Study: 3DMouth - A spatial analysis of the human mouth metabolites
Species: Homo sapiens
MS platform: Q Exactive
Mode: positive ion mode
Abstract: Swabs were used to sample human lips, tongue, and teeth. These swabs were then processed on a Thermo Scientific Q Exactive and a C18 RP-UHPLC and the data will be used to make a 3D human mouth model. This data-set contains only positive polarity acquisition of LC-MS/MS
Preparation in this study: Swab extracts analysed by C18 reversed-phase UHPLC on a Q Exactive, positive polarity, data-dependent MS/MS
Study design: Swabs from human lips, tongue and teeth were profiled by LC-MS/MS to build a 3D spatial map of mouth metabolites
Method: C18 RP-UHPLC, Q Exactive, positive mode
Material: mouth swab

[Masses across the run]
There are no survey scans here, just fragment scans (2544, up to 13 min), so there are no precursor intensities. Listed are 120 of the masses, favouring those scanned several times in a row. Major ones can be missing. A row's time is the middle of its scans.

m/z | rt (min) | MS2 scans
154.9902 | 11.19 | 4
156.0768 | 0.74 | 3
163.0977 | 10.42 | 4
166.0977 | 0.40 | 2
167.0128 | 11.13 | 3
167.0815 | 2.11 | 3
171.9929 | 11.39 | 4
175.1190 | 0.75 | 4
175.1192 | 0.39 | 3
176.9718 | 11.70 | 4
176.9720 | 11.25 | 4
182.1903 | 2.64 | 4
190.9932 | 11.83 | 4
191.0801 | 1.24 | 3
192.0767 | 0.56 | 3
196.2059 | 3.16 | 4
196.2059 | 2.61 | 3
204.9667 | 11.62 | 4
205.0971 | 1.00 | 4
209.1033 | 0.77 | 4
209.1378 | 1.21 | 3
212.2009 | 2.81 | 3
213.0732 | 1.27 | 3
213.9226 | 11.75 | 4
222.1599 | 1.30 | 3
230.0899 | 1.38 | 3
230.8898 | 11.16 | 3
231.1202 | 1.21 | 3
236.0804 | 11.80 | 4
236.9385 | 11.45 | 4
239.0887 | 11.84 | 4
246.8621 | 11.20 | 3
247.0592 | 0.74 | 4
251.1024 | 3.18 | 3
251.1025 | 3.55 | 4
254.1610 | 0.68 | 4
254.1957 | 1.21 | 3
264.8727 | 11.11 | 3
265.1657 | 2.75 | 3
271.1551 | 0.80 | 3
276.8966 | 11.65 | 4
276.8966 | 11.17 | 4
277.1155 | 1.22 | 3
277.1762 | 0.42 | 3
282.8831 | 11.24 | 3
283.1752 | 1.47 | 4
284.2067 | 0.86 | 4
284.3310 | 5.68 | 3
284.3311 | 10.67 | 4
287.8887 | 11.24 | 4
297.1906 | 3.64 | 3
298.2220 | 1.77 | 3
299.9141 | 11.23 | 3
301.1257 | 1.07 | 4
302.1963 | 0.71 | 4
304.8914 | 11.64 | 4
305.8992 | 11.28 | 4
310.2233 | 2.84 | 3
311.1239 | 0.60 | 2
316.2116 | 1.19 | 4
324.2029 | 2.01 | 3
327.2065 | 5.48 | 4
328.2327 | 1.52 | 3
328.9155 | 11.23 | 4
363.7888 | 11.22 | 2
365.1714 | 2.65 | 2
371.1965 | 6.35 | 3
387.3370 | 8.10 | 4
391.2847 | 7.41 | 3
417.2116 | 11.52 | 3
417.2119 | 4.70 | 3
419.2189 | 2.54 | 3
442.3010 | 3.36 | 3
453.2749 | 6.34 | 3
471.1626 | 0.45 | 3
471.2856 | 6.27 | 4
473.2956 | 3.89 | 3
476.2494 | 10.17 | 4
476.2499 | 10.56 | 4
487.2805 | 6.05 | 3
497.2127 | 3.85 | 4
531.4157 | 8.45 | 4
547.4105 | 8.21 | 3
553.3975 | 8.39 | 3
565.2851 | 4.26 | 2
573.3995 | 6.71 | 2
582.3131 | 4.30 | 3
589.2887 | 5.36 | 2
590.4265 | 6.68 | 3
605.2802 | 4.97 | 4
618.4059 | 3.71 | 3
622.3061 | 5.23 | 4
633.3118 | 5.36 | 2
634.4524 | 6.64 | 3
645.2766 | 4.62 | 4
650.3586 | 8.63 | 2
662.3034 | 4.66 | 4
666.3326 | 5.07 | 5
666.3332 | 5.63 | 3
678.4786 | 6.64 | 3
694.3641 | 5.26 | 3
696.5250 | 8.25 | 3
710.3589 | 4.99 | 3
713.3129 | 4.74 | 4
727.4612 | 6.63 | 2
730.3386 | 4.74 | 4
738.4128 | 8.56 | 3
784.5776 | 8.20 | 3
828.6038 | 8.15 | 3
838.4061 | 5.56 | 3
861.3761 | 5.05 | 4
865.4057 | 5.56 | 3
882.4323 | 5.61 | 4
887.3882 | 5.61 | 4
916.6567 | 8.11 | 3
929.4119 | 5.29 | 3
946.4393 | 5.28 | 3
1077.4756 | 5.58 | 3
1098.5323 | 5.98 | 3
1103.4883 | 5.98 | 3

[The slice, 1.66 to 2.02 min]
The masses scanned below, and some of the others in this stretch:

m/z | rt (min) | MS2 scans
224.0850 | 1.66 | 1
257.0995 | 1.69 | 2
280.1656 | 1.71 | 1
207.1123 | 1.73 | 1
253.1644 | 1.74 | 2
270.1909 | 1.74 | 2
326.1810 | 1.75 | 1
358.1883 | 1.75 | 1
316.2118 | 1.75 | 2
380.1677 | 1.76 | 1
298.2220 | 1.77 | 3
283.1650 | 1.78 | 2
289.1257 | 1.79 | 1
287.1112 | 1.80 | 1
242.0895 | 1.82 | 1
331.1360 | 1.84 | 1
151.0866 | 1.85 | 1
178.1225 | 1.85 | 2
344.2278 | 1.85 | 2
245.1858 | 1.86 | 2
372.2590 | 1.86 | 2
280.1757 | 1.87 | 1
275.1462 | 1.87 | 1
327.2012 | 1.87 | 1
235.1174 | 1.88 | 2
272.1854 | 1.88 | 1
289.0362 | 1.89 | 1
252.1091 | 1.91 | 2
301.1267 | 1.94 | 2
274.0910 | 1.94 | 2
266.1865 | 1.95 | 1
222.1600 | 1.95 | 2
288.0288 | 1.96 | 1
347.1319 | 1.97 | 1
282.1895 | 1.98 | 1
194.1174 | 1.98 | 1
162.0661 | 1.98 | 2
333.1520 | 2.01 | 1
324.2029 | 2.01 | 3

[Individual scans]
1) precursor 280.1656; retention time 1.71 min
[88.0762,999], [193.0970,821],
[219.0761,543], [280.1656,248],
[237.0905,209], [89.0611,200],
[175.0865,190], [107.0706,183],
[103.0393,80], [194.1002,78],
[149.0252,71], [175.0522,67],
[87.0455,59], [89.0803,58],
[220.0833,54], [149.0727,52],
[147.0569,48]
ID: Fragments with one fitting formula: 107.0706 C4H11O3+, 103.0393 C4H7O3+, 88.0762 C4H10NO+. Ranked ion formulas (unconfirmed): C14H22N3O3+, score 0.23. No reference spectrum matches.

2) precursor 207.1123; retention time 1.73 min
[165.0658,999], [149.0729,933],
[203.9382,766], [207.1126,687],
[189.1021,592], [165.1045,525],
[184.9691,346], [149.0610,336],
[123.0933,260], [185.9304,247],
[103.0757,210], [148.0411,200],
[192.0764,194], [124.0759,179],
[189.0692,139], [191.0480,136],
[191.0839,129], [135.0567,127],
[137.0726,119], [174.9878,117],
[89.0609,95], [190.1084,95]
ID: Composition C11H15N2O2+; not identified further. This scan alone may not settle the call. Some main peaks are unassigned, so the spectrum may be mixed.

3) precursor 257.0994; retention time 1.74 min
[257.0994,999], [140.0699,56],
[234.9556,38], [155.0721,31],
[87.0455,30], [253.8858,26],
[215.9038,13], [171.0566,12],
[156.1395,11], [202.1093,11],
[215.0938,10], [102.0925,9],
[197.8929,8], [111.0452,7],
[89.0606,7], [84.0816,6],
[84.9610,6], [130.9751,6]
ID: Fragments with one fitting formula: 89.0606 C4H9O2+. No confident formula. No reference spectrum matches.

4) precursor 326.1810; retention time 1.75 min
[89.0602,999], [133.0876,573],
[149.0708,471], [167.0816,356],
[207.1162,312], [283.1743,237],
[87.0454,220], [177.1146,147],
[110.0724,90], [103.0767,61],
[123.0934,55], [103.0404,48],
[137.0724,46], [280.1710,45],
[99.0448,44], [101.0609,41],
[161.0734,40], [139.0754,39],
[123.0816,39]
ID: Composition C13H28NO8+; not identified further. This scan alone may not settle the call.

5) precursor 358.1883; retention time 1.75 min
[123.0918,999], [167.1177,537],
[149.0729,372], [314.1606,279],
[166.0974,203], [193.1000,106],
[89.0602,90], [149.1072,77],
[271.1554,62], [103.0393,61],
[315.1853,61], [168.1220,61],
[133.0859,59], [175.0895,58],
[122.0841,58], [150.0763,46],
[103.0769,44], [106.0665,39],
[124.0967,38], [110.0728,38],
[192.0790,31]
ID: Likely formula C18H23N5O3 ([M+H]+, ion C18H24N5O3+).
Annotated peaks:
314.1606 C16H20N5O2+ (loss of C2H4O)
271.1554 C15H19N4O+ (loss of C3H5NO2)
167.1177 C9H15N2O+ (loss of C9H9N3O2)
166.0974 C8H12N3O+ (loss of C10H12N2O2)
149.1072 C9H13N2+
123.0918 C7H11N2+
103.0393 C4H7O3+

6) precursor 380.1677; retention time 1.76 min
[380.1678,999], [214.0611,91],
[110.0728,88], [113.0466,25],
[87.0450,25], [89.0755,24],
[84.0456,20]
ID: Likely formula C18H23N5O3 ([M+Na]+, ion C18H23N5NaO3+). This ion alone may not settle the call.
Annotated peaks:
380.1678 precursor
214.0611 C11H8N3O2+ (loss of C7H15N2NaO)
87.0450 C4H7O2+

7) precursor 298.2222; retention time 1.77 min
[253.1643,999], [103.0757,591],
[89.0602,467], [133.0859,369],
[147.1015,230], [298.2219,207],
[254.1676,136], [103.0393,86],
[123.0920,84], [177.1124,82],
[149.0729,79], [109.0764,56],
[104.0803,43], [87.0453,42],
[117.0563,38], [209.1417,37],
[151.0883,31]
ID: Tentative composition C13H32NO6+.
Annotated peaks:
298.2219 precursor
253.1643 C11H25O6+ (loss of C2H7N)
147.1015 C7H15O3+
103.0757 C5H11O2+
103.0393 C4H7O3+
89.0602 C4H9O2+

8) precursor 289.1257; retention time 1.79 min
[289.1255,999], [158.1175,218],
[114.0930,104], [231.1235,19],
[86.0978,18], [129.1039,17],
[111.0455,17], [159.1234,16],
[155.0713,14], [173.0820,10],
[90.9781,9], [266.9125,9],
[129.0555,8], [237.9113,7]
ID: Composition C11H22NaO7+; not identified further. This ion alone may not settle the call.

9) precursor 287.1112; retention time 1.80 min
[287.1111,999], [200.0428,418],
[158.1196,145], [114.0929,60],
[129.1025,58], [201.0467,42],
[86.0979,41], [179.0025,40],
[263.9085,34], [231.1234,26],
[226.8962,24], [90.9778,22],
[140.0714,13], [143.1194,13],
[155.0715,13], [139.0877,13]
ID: Likely formula C12H16N4O3 ([M+Na]+, ion C12H16N4NaO3+). This ion alone may not settle the call.
Annotated peaks:
287.1111 precursor
200.0428 C8H7N3NaO2+ (loss of C4H9NO)
129.1025 C6H13N2O+ (loss of C6H3N2NaO2)

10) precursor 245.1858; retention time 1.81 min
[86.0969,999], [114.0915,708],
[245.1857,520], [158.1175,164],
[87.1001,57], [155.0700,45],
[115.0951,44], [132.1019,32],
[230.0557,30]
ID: Likely formula C12H24N2O3 ([M+H]+, ion C12H25N2O3+). Likely class: Carboxylic acids and derivatives.
Ranked candidates for C12H24N2O3 [M+H]+:
2-(6-aminohexanoylamino)-4-methylpentanoic acid, CC(C)CC(NC(=O)CCCCCN)C(=O)O 0.21
2-(6-aminohexanoylamino)-3-methylpentanoic acid, CCC(C)C(NC(=O)CCCCCN)C(=O)O 0.08
N-(6-aminohexanoyl)-6-aminohexanoic acid, NCCCCCC(=O)NCCCCCC(=O)O 0.07
not listed 0.64
Annotated peaks:
245.1857 precursor
158.1175 C8H16NO2+ (loss of C4H9NO)
114.0915 C6H12NO+ (loss of C6H13NO2)
86.0969 C5H12N+ (loss of C7H13NO3)

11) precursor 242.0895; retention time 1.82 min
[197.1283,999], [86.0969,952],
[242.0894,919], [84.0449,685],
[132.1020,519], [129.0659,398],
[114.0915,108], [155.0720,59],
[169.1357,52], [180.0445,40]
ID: Composition C11H13N3NaO2+; not identified further. This ion alone may not settle the call.

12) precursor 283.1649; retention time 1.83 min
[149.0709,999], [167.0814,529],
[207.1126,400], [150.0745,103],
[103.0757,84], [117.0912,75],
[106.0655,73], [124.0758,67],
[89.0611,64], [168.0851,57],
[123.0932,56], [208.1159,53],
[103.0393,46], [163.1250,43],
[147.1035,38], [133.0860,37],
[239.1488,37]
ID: Tentative composition C14H23N2O4+.
Annotated peaks:
207.1126 C11H15N2O2+ (loss of C3H8O2)
167.0814 C8H11N2O2+ (loss of C6H12O2)
149.0709 C8H9N2O+ (loss of C6H14O3)
124.0758 C7H10NO+ (loss of C7H13NO3)
117.0912 C6H13O2+ (loss of C8H10N2O2)
106.0655 C7H8N+ (loss of C7H15NO4)
103.0757 C5H11O2+ (loss of C9H12N2O2)
103.0393 C4H7O3+ (loss of C10H16N2O)

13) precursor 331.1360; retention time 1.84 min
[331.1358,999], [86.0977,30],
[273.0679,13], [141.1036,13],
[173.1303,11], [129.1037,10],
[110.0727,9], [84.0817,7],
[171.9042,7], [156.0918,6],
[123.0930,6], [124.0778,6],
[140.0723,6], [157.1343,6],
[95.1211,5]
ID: Fragments with one fitting formula: 84.0817 C5H10N+. Commonly read as 84.0817 (lysine or pipecolate immonium), though other structures fit. No confident formula. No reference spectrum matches.

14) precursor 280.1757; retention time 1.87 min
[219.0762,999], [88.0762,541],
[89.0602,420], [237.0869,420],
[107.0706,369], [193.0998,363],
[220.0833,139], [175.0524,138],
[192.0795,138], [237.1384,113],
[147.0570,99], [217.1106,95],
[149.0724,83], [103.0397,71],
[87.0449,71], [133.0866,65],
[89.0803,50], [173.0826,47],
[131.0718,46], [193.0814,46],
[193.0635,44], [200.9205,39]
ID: Tentative composition C12H26NO6+. This scan alone may not settle the call. Some main peaks are unassigned, so the spectrum may be mixed.

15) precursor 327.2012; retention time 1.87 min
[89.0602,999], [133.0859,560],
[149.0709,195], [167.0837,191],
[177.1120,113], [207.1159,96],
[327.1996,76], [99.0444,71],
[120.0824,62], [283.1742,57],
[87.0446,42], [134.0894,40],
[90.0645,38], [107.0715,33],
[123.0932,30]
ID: [M+H]+ of C14H30O8, probably heptaethylene glycol, OCCOCCOCCOCCOCCOCCOCCO. Likely class: Organooxygen compounds. This scan alone may not settle the call.
Ranked candidates for C14H30O8 [M+H]+:
heptaethylene glycol, OCCOCCOCCOCCOCCOCCOCCO 0.78
not listed 0.22
Annotated peaks:
327.1996 precursor
177.1120 C8H17O4+ (piece *CCOCCOCCOCCO)
99.0444 C5H7O2+
89.0602 C4H9O2+ (piece *CCOCCO)
87.0446 C4H7O2+

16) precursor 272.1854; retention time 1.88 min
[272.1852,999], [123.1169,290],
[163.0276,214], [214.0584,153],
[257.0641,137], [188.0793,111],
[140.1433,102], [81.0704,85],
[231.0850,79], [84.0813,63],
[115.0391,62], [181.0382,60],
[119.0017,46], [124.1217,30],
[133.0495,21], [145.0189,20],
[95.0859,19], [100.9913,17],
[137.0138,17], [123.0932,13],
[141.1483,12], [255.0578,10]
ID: Tentative composition C14H26NO4+. This scan alone may not settle the call.

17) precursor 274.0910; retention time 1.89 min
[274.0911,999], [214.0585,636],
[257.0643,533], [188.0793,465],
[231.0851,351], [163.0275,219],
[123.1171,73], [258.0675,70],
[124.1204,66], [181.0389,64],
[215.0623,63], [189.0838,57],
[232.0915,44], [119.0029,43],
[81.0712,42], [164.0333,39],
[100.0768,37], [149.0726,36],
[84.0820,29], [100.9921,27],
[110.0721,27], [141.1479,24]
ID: Tentative composition C10H13N5NaO3+.
Annotated peaks:
274.0911 precursor
257.0643 C10H10N4NaO3+ (loss of NH3)
231.0851 C9H12N4NaO2+ (loss of HNCO)
214.0585 C9H9N3NaO2+ (loss of CH4N2O)
188.0793 C8H11N3NaO+ (loss of C2H2N2O2)
110.0721 C5H8N3+ (loss of C5H5N2NaO3)
100.0768 C5H10NO+ (loss of C5H3N4NaO2)

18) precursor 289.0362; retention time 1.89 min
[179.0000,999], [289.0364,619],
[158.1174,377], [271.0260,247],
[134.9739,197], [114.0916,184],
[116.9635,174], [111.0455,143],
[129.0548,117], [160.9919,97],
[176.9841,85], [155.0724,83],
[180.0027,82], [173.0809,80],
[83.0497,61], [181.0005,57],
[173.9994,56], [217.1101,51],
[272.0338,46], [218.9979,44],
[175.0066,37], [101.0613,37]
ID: Reads as metal adduct ion.

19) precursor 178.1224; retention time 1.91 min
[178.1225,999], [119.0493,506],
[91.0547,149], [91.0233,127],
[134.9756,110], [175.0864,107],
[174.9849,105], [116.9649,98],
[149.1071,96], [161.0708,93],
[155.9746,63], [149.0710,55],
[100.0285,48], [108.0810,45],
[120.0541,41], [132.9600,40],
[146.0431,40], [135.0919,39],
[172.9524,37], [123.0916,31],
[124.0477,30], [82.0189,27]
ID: Composition C11H16NO+; not identified further.

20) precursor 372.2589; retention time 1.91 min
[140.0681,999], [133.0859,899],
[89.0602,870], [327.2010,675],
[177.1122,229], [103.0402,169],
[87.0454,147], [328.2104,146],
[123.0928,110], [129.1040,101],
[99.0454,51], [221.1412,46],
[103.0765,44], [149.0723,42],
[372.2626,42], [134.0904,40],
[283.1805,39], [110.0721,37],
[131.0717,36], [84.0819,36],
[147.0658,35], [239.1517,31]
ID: Likely formula C16H34O8 ([M+NH4]+, ion C16H38NO8+). Likely class: Organooxygen compounds. This scan alone may not settle the call.
Ranked candidates for C16H34O8 [M+NH4]+:
CCOCCOCCOCCOCCOCCOCCOCCO 0.16
not listed 0.84
Annotated peaks:
372.2626 precursor
327.2010 C14H31O8+ (loss of C2H7N)
177.1122 C8H17O4+
103.0765 C5H11O2+
103.0402 C4H7O3+
89.0602 C4H9O2+

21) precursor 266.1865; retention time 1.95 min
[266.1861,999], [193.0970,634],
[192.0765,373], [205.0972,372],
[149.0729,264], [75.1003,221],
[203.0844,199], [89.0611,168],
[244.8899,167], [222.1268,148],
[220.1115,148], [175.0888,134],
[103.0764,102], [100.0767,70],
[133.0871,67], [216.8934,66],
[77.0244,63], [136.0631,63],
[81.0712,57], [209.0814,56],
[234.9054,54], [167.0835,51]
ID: Composition C14H24N3O2+; not identified further. This scan alone may not settle the call. Some main peaks are unassigned, so the spectrum may be mixed.

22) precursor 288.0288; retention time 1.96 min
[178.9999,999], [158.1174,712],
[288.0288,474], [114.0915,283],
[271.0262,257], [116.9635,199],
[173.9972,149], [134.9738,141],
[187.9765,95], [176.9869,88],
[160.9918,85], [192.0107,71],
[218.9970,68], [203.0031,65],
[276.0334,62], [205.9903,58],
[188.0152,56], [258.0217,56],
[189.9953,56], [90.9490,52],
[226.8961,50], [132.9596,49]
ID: Probably not a sample metabolite as such: iron adduct ion, FeC10H16O6+.

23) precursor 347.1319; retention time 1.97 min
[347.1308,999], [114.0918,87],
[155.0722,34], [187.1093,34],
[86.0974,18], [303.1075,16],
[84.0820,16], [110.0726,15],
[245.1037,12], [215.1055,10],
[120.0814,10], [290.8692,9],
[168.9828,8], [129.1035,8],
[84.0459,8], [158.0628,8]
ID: Fragments with one fitting formula: 120.0814 C8H10N+, 114.0918 C6H12NO+. No confident formula. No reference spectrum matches.

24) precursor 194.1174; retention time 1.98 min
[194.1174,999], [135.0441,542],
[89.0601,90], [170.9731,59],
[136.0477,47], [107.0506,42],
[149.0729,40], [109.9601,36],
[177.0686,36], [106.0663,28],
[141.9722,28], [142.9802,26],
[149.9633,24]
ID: Composition C11H16NO2+; not identified further. This scan alone may not settle the call.
Annotated peaks:
194.1174 precursor
135.0441 C8H7O2+ (loss of C3H9N)
106.0663 C7H8N+ (loss of C4H8O2)

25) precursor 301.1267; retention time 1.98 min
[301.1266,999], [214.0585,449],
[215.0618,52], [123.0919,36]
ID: Composition C12H22NaO7+; not identified further. This ion alone may not settle the call.

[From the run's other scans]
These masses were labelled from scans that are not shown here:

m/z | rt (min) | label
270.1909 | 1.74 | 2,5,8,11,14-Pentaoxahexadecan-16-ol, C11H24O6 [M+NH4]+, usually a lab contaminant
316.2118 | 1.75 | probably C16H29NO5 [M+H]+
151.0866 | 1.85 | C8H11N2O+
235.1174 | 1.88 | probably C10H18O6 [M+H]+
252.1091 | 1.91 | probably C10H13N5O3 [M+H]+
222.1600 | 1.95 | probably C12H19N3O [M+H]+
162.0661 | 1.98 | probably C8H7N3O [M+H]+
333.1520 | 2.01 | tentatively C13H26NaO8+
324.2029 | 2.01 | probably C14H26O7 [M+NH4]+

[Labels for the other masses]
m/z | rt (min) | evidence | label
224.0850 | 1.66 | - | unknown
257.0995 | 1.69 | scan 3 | unknown
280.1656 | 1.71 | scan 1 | unknown
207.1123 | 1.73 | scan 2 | probably C11H15N2O2+ (the spectrum may be mixed)
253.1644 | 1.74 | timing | probably [M+H]+ of the molecule that gives 270.1909 (2,5,8,11,14-Pentaoxahexadecan-16-ol), usually a lab contaminant
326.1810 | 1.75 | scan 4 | probably C13H28NO8+
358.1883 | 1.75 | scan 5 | probably C18H23N5O3 [M+H]+
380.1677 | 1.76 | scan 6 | probably C18H23N5O3 [M+Na]+
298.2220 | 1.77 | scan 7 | tentatively C13H32NO6+, in a PEG-type series, so probably a contaminant
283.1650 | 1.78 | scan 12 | tentatively C14H23N2O4+
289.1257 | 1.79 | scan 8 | probably C11H22NaO7+
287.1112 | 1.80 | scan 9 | probably C12H16N4O3 [M+Na]+
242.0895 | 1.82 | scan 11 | probably C11H13N3NaO2+
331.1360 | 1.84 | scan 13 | unknown
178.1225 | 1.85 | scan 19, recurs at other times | probably C11H16NO+ (perhaps background, or a peak's tail)
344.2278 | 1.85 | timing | probably [M+NH4]+ of the molecule that gives 327.2012 (likely heptaethylene glycol), usually a lab contaminant
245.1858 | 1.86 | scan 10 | probably C12H24N2O3 [M+H]+
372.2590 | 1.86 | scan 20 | probably C16H34O8 [M+NH4]+, in a PEG-type series, so probably a contaminant
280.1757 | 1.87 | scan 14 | tentatively C12H26NO6+ (the spectrum may be mixed)
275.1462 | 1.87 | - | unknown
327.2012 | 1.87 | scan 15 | likely heptaethylene glycol, C14H30O8 [M+H]+, usually a lab contaminant
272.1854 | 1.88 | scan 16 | tentatively C14H26NO4+
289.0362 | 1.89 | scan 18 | probably a metal adduct ion
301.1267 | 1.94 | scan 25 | probably C12H22NaO7+
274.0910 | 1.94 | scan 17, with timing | probably [M+Na]+ of the molecule that gives 252.1091 (C10H13N5O3)
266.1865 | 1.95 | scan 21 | probably C14H24N3O2+ (the spectrum may be mixed)
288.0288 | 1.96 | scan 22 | probably an iron adduct ion
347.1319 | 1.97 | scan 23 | unknown
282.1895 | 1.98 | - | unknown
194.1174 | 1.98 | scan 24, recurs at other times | probably C11H16NO2+ (perhaps background, or a peak's tail)

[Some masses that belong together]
- At 1.74 min, 2 masses probably come from one molecule, 2,5,8,11,14-Pentaoxahexadecan-16-ol (C11H24O6), usually a lab contaminant: 270.1909 [M+NH4]+ and 253.1644 [M+H]+.
- At 1.87 min, 2 masses probably come from one molecule, likely heptaethylene glycol (C14H30O8), usually a lab contaminant: 327.2012 [M+H]+ and 344.2278 [M+NH4]+.
- At 1.91 min, 2 masses probably come from one molecule, C10H13N5O3: 252.1091 [M+H]+ and 274.0910 [M+Na]+.